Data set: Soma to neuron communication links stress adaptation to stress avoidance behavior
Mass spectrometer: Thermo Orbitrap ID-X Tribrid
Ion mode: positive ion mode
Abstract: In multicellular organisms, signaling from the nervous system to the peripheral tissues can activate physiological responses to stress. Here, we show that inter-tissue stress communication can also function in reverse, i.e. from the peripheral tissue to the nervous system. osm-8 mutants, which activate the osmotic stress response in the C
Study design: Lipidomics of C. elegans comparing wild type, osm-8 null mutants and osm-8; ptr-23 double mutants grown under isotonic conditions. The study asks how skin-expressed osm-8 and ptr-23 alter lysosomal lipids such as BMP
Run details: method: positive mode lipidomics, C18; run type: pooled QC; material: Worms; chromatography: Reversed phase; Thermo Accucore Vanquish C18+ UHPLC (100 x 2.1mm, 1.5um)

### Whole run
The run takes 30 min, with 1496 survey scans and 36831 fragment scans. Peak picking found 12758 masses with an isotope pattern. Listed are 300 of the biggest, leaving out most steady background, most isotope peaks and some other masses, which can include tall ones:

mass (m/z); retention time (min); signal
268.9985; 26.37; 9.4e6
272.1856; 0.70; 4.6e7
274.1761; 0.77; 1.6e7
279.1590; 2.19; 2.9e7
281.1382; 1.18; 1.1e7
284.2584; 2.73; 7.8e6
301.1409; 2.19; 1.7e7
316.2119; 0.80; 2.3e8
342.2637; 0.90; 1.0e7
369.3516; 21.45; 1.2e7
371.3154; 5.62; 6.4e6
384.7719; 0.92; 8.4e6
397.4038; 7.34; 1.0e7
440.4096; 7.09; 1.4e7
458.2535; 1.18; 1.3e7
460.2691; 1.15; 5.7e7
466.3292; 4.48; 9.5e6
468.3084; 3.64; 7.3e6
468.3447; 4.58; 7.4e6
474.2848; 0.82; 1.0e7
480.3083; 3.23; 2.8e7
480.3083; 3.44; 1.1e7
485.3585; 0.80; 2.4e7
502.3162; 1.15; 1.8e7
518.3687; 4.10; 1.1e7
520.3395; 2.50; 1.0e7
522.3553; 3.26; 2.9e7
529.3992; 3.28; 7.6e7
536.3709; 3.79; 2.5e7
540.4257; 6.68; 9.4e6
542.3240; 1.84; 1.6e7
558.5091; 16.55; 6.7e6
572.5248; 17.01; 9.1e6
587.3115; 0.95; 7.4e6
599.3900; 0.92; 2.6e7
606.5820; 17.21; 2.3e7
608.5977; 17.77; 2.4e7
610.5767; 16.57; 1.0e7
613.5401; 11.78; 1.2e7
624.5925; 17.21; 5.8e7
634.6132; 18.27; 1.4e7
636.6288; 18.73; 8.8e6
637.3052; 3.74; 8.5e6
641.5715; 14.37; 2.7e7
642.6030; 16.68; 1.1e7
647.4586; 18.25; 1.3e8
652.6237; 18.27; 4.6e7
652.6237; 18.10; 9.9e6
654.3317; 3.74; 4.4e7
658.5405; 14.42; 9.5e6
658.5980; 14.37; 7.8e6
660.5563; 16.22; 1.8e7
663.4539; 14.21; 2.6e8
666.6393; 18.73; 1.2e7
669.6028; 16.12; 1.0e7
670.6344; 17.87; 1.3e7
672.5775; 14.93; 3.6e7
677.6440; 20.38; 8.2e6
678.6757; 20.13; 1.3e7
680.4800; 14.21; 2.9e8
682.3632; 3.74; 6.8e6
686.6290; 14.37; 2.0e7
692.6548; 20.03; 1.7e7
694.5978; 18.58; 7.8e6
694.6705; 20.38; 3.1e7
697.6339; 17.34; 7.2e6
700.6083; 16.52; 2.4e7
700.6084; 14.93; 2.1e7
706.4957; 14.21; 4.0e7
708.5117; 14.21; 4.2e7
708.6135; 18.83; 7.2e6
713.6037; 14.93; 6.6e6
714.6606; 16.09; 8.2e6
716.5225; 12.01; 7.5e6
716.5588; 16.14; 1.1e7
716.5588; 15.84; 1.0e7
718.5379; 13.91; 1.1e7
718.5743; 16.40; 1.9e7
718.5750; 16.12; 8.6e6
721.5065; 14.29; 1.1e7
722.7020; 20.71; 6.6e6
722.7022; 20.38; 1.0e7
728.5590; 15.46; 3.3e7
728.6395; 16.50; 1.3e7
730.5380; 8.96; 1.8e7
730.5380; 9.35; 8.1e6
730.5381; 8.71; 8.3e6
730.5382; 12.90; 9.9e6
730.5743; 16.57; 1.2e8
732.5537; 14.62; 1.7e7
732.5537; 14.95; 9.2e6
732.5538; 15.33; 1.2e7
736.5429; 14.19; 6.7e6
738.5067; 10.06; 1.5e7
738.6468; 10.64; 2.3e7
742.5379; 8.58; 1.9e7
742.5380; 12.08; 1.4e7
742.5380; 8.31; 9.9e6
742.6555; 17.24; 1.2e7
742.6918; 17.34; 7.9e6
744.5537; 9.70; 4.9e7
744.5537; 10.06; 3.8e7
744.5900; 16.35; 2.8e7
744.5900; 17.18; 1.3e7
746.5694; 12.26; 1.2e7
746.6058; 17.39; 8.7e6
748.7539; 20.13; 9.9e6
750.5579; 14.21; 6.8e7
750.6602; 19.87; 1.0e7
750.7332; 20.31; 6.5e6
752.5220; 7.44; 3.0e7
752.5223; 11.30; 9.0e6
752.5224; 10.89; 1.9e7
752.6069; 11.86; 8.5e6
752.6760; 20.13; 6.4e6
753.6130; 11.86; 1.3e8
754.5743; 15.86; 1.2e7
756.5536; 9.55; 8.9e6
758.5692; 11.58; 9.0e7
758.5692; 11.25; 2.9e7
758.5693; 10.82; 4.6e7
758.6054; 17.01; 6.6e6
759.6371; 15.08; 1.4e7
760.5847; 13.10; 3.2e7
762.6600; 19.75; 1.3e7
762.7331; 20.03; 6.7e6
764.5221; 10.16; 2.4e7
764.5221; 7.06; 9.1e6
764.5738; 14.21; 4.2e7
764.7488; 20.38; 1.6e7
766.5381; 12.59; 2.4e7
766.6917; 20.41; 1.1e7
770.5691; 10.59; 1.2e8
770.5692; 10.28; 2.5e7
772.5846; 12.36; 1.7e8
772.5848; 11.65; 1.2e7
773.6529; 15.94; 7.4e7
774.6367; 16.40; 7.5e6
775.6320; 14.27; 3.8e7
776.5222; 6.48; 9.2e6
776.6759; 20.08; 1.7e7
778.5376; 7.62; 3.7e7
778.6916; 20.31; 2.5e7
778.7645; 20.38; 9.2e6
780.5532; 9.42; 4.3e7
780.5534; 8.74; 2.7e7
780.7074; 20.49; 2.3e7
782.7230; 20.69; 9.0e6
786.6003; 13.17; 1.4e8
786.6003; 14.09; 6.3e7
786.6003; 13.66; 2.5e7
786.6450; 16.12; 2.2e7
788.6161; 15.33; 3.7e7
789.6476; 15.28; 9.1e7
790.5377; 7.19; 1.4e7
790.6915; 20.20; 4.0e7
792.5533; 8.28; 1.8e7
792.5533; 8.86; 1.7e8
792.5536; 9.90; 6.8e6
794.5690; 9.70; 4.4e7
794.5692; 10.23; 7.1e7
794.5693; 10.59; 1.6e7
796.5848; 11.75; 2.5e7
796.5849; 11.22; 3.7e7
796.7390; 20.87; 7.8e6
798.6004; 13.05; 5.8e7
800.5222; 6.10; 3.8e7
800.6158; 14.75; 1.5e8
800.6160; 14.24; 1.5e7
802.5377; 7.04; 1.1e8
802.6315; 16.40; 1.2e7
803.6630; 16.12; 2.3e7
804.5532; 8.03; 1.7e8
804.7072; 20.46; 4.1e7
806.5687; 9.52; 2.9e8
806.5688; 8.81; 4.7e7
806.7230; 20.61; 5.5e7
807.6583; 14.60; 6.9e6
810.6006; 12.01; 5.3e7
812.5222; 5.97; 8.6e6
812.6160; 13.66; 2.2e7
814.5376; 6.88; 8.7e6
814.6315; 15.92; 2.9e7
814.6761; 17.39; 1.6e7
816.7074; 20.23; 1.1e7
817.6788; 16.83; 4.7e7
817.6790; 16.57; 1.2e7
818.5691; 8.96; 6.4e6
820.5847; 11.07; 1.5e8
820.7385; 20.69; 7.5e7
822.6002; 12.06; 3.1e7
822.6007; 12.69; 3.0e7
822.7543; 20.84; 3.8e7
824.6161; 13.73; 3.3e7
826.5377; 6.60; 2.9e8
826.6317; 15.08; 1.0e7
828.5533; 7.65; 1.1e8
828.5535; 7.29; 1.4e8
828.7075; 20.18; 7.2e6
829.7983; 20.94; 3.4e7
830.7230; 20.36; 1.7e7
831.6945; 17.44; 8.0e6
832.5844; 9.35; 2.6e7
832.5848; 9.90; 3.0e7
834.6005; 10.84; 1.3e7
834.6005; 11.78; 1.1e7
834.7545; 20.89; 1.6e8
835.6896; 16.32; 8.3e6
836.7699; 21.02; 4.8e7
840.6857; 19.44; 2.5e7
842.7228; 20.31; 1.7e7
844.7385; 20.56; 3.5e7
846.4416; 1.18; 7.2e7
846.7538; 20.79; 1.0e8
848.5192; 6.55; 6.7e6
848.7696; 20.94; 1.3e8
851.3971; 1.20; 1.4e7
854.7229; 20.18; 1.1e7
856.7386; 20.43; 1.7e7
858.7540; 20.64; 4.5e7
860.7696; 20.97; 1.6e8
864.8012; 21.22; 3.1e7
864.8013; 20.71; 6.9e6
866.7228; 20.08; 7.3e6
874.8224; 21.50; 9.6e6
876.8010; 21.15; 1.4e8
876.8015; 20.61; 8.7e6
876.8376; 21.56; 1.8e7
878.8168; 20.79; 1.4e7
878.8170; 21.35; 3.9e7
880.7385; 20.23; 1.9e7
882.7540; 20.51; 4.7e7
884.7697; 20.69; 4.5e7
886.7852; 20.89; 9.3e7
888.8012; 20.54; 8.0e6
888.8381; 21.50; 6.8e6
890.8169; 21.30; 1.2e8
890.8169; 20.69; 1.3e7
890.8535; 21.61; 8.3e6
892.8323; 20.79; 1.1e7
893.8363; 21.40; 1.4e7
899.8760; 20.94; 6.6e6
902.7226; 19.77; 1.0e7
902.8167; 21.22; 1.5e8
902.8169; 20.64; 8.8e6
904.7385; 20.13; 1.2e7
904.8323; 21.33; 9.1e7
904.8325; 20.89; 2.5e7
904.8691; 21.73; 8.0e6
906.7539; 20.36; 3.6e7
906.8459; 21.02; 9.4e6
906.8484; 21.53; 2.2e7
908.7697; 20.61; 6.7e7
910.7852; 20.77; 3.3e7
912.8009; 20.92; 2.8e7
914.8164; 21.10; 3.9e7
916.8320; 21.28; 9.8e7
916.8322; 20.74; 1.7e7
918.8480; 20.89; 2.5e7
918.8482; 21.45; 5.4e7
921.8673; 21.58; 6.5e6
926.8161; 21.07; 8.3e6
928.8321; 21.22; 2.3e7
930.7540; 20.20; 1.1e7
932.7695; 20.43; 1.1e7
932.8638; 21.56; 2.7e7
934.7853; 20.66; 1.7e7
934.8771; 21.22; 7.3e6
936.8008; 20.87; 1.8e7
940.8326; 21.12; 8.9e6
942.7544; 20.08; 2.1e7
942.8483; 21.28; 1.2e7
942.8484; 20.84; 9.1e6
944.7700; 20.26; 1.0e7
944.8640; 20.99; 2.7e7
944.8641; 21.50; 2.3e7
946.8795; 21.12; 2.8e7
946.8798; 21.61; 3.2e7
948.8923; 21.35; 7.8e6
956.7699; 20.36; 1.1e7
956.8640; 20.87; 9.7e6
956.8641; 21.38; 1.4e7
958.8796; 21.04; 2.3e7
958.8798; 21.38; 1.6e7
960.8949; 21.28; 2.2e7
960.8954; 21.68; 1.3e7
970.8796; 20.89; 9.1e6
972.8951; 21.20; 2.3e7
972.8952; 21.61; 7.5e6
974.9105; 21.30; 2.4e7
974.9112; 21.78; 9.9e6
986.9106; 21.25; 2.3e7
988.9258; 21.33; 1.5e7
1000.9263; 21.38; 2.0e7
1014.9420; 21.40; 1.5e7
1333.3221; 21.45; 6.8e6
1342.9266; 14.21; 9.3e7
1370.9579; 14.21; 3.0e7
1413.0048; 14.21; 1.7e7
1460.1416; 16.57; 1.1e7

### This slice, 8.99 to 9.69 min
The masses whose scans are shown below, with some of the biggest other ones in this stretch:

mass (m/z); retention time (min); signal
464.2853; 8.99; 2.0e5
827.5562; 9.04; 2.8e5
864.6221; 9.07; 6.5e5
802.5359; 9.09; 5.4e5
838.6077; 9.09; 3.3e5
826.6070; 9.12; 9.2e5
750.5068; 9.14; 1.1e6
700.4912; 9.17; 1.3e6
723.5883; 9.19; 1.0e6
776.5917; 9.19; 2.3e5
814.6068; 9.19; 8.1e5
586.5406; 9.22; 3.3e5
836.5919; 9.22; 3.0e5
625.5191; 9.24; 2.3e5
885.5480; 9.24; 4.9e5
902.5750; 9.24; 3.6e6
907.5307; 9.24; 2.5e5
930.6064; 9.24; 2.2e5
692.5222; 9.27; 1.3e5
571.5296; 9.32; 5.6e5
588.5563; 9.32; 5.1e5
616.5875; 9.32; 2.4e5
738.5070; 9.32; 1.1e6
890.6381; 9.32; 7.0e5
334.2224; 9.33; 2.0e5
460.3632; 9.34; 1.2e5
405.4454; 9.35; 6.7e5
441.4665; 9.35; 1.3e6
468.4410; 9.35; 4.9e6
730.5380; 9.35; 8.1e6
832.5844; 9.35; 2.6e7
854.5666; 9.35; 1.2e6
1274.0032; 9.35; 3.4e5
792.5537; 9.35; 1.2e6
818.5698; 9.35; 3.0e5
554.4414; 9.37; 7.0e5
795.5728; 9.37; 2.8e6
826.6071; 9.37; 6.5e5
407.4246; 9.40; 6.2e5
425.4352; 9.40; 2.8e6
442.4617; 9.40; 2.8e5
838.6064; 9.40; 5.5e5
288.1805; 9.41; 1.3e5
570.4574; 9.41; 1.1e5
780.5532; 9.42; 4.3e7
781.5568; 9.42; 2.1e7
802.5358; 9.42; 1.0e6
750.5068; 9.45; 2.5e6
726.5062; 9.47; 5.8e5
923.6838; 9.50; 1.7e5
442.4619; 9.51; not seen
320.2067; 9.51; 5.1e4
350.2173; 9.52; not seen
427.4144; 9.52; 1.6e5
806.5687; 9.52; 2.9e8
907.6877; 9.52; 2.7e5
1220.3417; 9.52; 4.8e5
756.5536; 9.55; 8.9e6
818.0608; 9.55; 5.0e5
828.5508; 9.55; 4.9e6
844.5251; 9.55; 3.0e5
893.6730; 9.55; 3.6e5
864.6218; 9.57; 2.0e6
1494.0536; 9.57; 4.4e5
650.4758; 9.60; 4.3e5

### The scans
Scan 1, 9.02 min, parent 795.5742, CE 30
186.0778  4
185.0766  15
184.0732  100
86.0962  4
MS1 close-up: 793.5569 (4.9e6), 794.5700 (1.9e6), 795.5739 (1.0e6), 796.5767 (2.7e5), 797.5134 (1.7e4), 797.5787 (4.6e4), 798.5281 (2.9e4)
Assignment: Ion formula probably C45H81NO8P+.

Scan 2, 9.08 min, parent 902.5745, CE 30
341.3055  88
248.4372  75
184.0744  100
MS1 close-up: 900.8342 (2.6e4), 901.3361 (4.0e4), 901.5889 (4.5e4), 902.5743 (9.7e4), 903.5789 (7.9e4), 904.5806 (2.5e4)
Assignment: Ion formula probably C47H85NO13P+. A better scan would help confirm this. Confidence 0.70.
Peak assignments:
341.3055 = C21H41O3+

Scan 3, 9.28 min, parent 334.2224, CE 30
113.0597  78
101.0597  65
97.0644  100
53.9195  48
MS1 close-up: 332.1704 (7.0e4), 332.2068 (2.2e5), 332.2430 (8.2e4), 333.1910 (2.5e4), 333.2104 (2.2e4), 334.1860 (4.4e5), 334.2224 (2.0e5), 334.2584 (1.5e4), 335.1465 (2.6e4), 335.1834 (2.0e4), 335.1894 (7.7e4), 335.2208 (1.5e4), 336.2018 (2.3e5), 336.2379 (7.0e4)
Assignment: Ion formula C16H32NO6+; adduct and structure open. Confidence 0.91.
Peak assignments:
113.0597 = C6H9O2+
101.0597 = C5H9O2+
97.0644 = C6H9O+

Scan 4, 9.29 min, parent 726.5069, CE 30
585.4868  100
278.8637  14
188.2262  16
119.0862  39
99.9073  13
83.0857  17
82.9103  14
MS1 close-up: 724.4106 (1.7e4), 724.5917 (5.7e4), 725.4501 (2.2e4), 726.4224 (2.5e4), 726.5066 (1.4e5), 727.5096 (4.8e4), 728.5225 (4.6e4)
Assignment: PE 35:4, C40H72NO8P, [M+H]+; phosphatidylethanolamine by its class-specific fragments. Sum composition; the individual chains are not resolved.
Peak assignments:
585.4868 = C38H65O4+ (loss of C2H8NO4P)
119.0862 = C9H11+
83.0857 = C6H11+

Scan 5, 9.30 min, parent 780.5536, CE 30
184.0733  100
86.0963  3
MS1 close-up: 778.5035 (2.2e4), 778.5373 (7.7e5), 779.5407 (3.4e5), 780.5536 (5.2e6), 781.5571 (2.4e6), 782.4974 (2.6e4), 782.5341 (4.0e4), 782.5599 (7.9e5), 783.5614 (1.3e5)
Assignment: Likely formula C44H78NO8P ([M+H]+, ion C44H79NO8P+). Confidence 1.00. Class: Glycerophospholipids.
Peak assignments:
184.0733 = C5H15NO4P+

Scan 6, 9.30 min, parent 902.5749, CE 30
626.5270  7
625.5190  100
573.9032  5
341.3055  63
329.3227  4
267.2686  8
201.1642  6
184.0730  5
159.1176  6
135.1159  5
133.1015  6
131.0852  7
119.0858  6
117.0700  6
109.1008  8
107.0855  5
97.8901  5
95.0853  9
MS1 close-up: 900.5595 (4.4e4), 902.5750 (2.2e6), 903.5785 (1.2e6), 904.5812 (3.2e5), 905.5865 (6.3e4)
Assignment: PI 38:5, C47H81O13P, [M+NH4]+; phosphatidylinositol by its class-specific fragments.
Peak assignments:
625.5190 = C41H69O4+
341.3055 = C21H41O3+
267.2686 = C18H35O+
201.1642 = C15H21+
135.1159 = C10H15+
133.1015 = C10H13+
131.0852 = C10H11+
119.0858 = C9H11+
117.0700 = C9H9+
109.1008 = C8H13+
107.0855 = C8H11+
95.0853 = C7H11+

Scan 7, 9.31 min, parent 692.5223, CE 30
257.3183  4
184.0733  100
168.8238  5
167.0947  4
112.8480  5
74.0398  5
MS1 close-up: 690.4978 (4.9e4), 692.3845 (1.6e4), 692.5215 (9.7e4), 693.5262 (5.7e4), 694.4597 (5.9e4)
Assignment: phosphatidylcholine; PC 29:0; C37H74NO8P; [M+H]+. Only the total of carbons and double bonds is known.
Peak assignments:
184.0733 = C5H15NO4P+

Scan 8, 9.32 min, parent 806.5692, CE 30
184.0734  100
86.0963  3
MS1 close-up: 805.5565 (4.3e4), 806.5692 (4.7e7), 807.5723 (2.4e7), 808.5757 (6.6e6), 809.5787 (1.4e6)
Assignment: Lipid PC 38:6 (C46H80NO8P, [M+H]+); chains and positions are not fixed. Confidence 0.96.
Peak assignments:
184.0734 = C5H15NO4P+

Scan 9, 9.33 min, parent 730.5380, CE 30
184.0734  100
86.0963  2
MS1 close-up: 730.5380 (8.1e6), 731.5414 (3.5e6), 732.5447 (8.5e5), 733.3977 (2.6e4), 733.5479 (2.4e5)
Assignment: Ion formula C40H77NO8P+; adduct and structure open. Confidence 0.99. Class: Glycerophospholipids.
Peak assignments:
184.0734 = C5H15NO4P+

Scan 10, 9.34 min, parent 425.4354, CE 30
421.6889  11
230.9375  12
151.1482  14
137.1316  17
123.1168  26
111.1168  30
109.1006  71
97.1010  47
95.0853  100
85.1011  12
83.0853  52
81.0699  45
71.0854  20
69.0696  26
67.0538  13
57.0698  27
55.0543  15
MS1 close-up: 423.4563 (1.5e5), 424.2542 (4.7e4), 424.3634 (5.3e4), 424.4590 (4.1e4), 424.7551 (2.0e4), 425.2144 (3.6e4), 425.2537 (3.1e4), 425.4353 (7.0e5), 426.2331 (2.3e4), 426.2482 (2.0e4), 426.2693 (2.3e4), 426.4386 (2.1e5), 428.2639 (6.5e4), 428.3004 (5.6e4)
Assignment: Likely formula C28H56O2 ([M+H]+, ion C28H57O2+). Confidence 0.89. Class: Fatty Acyls.
Peak assignments:
151.1482 = C11H19+
137.1316 = C10H17+
123.1168 = C9H15+
111.1168 = C8H15+
109.1006 = C8H13+
97.1010 = C7H13+
95.0853 = C7H11+
85.1011 = C6H13+
83.0853 = C6H11+
81.0699 = C6H9+
71.0854 = C5H11+
69.0696 = C5H9+
67.0538 = C5H7+
57.0698 = C4H9+
55.0543 = C4H7+
Candidates for C28H56O2 [M+H]+, with the chance of each:
octacos-11-ene-1,28-diol, OCCCCCCCCCCC=CCCCCCCCCCCCCCCCCO (0.05)
16-hydroxy-26-methylheptacosan-2-one, CC(=O)CCCCCCCCCCCCCC(O)CCCCCCCCCC(C)C (0.04)
octacos-10-ene-1,12-diol, CCCCCCCCCCCCCCCCC(O)C=CCCCCCCCCCO (0.04)
5-hydroxyoctacosan-9-one, CCCCCCCCCCCCCCCCCCCC(=O)CCCC(O)CCCC (0.03)
other (0.84)

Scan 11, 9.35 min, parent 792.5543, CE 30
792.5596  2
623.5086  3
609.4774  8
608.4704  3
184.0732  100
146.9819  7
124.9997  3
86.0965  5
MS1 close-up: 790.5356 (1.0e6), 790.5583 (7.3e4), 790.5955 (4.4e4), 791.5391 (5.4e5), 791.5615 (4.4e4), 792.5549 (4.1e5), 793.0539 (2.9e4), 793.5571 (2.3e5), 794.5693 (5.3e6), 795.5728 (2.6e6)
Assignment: Ion formula probably C45H79NO8P+.
Peak assignments:
792.5596 = precursor
184.0732 = C5H15NO4P+
86.0965 = C5H12N+

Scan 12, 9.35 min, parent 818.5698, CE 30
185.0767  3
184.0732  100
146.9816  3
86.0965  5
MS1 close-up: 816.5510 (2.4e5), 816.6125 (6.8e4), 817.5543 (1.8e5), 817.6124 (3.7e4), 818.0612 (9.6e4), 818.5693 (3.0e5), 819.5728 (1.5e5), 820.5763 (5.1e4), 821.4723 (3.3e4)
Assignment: Likely formula C47H80NO8P ([M+H]+, ion C47H81NO8P+). Confidence 0.94. Class: Glycerophospholipids.
Peak assignments:
184.0732 = C5H15NO4P+
86.0965 = C5H12N+

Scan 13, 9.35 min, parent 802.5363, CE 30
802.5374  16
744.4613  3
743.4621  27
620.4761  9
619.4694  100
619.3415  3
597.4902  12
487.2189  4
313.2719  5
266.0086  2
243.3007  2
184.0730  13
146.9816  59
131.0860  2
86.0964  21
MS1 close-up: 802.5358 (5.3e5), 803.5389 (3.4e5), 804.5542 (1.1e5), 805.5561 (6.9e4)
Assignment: Appears at about the same time as scan 5, and together they fit one molecule, C44H78NO8P, as [M+H]+ there and [M+Na]+ here. That would make the ion C44H78NNaO8P+.
Peak assignments:
802.5374 = precursor
743.4621 = C41H69NaO8P+ (loss of C3H9N)
620.4761 = C35H68NNaO4P+ (loss of C9H10O4)
597.4902 = C42H63NO+•
146.9816 = C2H5NaO4P+
86.0964 = C5H12N+

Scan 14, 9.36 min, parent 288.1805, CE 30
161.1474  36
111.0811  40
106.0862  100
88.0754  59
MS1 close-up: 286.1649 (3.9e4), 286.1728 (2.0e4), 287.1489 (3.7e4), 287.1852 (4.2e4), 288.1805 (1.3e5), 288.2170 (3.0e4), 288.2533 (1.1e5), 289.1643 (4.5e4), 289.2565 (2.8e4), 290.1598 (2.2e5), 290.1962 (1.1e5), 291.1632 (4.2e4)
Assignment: Ion formula C14H26NO5+; adduct and structure open. Confidence 0.91.
Peak assignments:
111.0811 = C7H11O+ (loss of C7H15NO4)
106.0862 = C4H12NO2+ (loss of C10H14O3)
88.0754 = C4H10NO+

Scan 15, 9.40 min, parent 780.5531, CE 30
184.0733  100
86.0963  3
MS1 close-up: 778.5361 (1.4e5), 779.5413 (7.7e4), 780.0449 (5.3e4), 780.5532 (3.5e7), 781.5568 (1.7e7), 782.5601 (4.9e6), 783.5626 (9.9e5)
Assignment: Likely formula C44H78NO8P ([M+H]+, ion C44H79NO8P+). Confidence 1.00. Class: Glycerophospholipids.
Peak assignments:
184.0733 = C5H15NO4P+

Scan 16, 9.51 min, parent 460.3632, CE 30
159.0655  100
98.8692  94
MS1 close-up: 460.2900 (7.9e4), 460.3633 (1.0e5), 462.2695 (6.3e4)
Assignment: Ion formula probably C25H50NO6+.
Peak assignments:
159.0655 = C7H11O4+

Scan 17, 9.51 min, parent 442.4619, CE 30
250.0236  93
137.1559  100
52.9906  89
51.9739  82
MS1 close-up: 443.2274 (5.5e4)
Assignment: Ion formula probably C28H60NO2+. A better scan would help confirm this. Much of the strong signal is not assigned to this ion.

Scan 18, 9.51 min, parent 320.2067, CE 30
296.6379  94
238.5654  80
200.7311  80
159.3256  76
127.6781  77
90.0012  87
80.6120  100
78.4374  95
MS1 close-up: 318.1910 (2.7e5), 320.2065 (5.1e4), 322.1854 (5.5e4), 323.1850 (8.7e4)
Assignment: Ion formula probably C15H30NO6+. This ion alone may not settle the call. Much of the strong signal is not assigned to this ion.

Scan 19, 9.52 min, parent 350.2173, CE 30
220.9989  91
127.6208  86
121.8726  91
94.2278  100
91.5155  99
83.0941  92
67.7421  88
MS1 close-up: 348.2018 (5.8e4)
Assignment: Ion formula probably C16H32NO7+. This ion alone may not settle the call. Much of the strong signal is not assigned to this ion.

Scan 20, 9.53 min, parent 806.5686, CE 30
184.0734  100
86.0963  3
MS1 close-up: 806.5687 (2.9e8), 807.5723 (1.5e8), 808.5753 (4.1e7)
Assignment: Lipid PC 38:6 (C46H80NO8P, [M+H]+); chains and positions are not fixed. Confidence 0.96.
Peak assignments:
184.0734 = C5H15NO4P+

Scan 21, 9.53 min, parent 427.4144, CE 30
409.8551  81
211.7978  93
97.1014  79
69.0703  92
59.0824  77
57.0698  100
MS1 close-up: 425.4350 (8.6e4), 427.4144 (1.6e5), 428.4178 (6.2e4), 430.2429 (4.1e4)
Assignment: Ion formula probably C27H55O3+. A better scan would help confirm this. Confidence 0.80.
Peak assignments:
97.1014 = C7H13+
69.0703 = C5H9+
57.0698 = C4H9+
Candidates for C27H54O3 [M+H]+, with the chance of each:
2-hydroxyheptacosanoic acid, CCCCCCCCCCCCCCCCCCCCCCCCCC(O)C(=O)O (0.13)
22-hydroxyheptacosanoic acid, CCCCCC(O)CCCCCCCCCCCCCCCCCCCCC(=O)O (0.07)
methyl 2-hydroxyhexacosanoate, CCCCCCCCCCCCCCCCCCCCCCCCC(O)C(=O)OC (0.05)
methyl (5S)-5-hydroxyhexacosanoate, CCCCCCCCCCCCCCCCCCCCCC(O)CCCC(=O)OC (0.04)
other (0.71)

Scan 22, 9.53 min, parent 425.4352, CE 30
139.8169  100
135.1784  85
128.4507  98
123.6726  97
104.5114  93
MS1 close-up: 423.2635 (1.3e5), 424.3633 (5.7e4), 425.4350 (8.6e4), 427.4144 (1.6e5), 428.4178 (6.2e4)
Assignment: Ion formula probably C28H57O2+. A better scan would help confirm this. Much of the strong signal is not assigned to this ion.

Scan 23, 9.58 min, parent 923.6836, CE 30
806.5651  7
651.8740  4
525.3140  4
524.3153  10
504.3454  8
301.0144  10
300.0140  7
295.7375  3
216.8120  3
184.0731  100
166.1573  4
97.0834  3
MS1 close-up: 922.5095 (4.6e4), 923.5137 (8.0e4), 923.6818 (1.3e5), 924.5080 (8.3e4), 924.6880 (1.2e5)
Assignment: A weak lead: PC 44:6;O, C52H92NO9P, [M+NH4]+. Confidence 0.63.
Peak assignments:
184.0731 = C5H15NO4P+

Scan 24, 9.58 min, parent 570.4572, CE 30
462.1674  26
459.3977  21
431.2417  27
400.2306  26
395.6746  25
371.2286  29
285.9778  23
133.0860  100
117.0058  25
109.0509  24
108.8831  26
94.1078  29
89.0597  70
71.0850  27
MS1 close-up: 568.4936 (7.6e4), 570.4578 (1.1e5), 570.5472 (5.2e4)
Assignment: Ion formula C29H64NO9+; adduct and structure open. A better scan would help confirm this.

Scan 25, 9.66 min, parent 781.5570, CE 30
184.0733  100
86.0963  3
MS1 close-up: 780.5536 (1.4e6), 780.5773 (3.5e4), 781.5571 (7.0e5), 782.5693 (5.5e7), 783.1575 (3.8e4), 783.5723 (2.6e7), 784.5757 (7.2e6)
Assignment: Lipid PC 36:5 (C44H78NO8P, [M+H]+); chains and positions are not fixed. What was isolated is the M+1 isotope of that ion. Confidence 0.90.

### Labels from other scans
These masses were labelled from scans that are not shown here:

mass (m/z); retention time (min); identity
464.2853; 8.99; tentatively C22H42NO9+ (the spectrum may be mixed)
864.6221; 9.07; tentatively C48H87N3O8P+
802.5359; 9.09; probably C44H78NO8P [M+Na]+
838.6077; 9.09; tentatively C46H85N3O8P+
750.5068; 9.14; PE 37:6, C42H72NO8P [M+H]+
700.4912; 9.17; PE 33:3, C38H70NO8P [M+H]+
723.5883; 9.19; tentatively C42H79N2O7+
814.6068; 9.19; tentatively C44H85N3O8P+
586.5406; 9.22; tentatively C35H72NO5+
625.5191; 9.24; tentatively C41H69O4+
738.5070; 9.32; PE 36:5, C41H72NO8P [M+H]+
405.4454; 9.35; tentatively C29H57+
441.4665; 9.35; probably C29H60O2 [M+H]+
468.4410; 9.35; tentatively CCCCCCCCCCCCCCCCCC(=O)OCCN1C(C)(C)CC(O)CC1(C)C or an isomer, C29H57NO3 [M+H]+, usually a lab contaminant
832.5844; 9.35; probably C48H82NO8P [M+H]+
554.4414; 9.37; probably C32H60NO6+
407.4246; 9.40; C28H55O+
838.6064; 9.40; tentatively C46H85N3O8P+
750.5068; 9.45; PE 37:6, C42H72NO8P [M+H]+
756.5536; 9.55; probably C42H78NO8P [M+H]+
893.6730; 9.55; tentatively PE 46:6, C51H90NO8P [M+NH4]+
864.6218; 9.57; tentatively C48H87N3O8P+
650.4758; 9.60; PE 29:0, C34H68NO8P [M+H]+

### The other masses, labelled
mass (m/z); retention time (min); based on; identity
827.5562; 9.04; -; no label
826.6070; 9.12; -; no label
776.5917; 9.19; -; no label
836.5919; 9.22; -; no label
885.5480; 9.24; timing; probably [M+H]+ of the molecule that gives 902.5750 (PI 38:5)
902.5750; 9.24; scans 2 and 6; PI 38:5, C47H81O13P [M+NH4]+
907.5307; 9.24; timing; probably [M+Na]+ of the molecule that gives 902.5750 (PI 38:5)
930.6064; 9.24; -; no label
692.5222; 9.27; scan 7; PC 29:0, C37H74NO8P [M+H]+
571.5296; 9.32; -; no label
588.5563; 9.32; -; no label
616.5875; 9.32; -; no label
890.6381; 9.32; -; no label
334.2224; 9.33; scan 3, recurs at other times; C16H32NO6+ (perhaps background, or a peak's tail)
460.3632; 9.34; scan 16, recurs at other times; tentatively C25H50NO6+ (perhaps background, or a peak's tail)
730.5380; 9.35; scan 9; C40H77NO8P+
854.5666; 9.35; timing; probably [M+Na]+ of the molecule that gives 832.5844 (C48H82NO8P)
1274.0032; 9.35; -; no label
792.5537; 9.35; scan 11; tentatively C45H79NO8P+
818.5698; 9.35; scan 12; probably C47H80NO8P [M+H]+
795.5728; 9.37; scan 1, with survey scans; probably an isotope peak of 794.5694
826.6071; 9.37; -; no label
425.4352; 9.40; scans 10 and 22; probably C28H56O2 [M+H]+
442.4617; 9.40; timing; probably [M+NH4]+ of the molecule that gives 425.4352 (C28H56O2)
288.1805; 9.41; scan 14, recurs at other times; C14H26NO5+ (perhaps background, or a peak's tail)
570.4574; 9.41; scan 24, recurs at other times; probably C29H64NO9+ (perhaps background, or a peak's tail)
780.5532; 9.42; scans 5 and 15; probably C44H78NO8P [M+H]+
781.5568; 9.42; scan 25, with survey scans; probably an isotope peak of 780.5532
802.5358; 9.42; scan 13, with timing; probably [M+Na]+ of the molecule that gives 780.5532 (C44H78NO8P)
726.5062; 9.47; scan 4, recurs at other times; PE 35:4, C40H72NO8P [M+H]+ (perhaps background, or a peak's tail)
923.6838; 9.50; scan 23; tentatively PC 44:6;O, C52H92NO9P [M+NH4]+
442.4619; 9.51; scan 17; tentatively C28H60NO2+ (the spectrum may be mixed) (not in the survey scan, so doubtful)
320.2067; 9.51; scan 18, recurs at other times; tentatively C15H30NO6+ (the spectrum may be mixed) (perhaps background, or a peak's tail)
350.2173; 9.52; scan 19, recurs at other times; tentatively C16H32NO7+ (the spectrum may be mixed) (not in the survey scan, so doubtful) (perhaps background, or a peak's tail)
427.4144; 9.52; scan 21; tentatively C27H55O3+
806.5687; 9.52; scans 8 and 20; PC 38:6, C46H80NO8P [M+H]+
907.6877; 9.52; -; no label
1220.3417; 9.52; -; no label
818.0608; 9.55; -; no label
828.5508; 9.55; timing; probably [M+Na]+ of the molecule that gives 806.5687 (PC 38:6)
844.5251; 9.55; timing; probably [M+K]+ of the molecule that gives 806.5687 (PC 38:6)
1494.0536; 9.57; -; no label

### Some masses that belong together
- At 9.24 min, 3 masses probably come from one molecule, PI 38:5 (C47H81O13P): 902.5750 [M+NH4]+, 885.5480 [M+H]+ and 907.5307 [M+Na]+.
- At 9.35 min, 2 masses probably come from one molecule, C48H82NO8P: 832.5844 [M+H]+ and 854.5666 [M+Na]+.
- At 9.40 min, 2 masses probably come from one molecule, C28H56O2: 425.4352 [M+H]+ and 442.4617 [M+NH4]+.
- At 9.42 min, 2 masses probably come from one molecule, C44H78NO8P: 780.5532 [M+H]+ and 802.5358 [M+Na]+.
- At 9.52 min, 3 masses probably come from one molecule, PC 38:6 (C46H80NO8P): 806.5687 [M+H]+, 828.5508 [M+Na]+ and 844.5251 [M+K]+.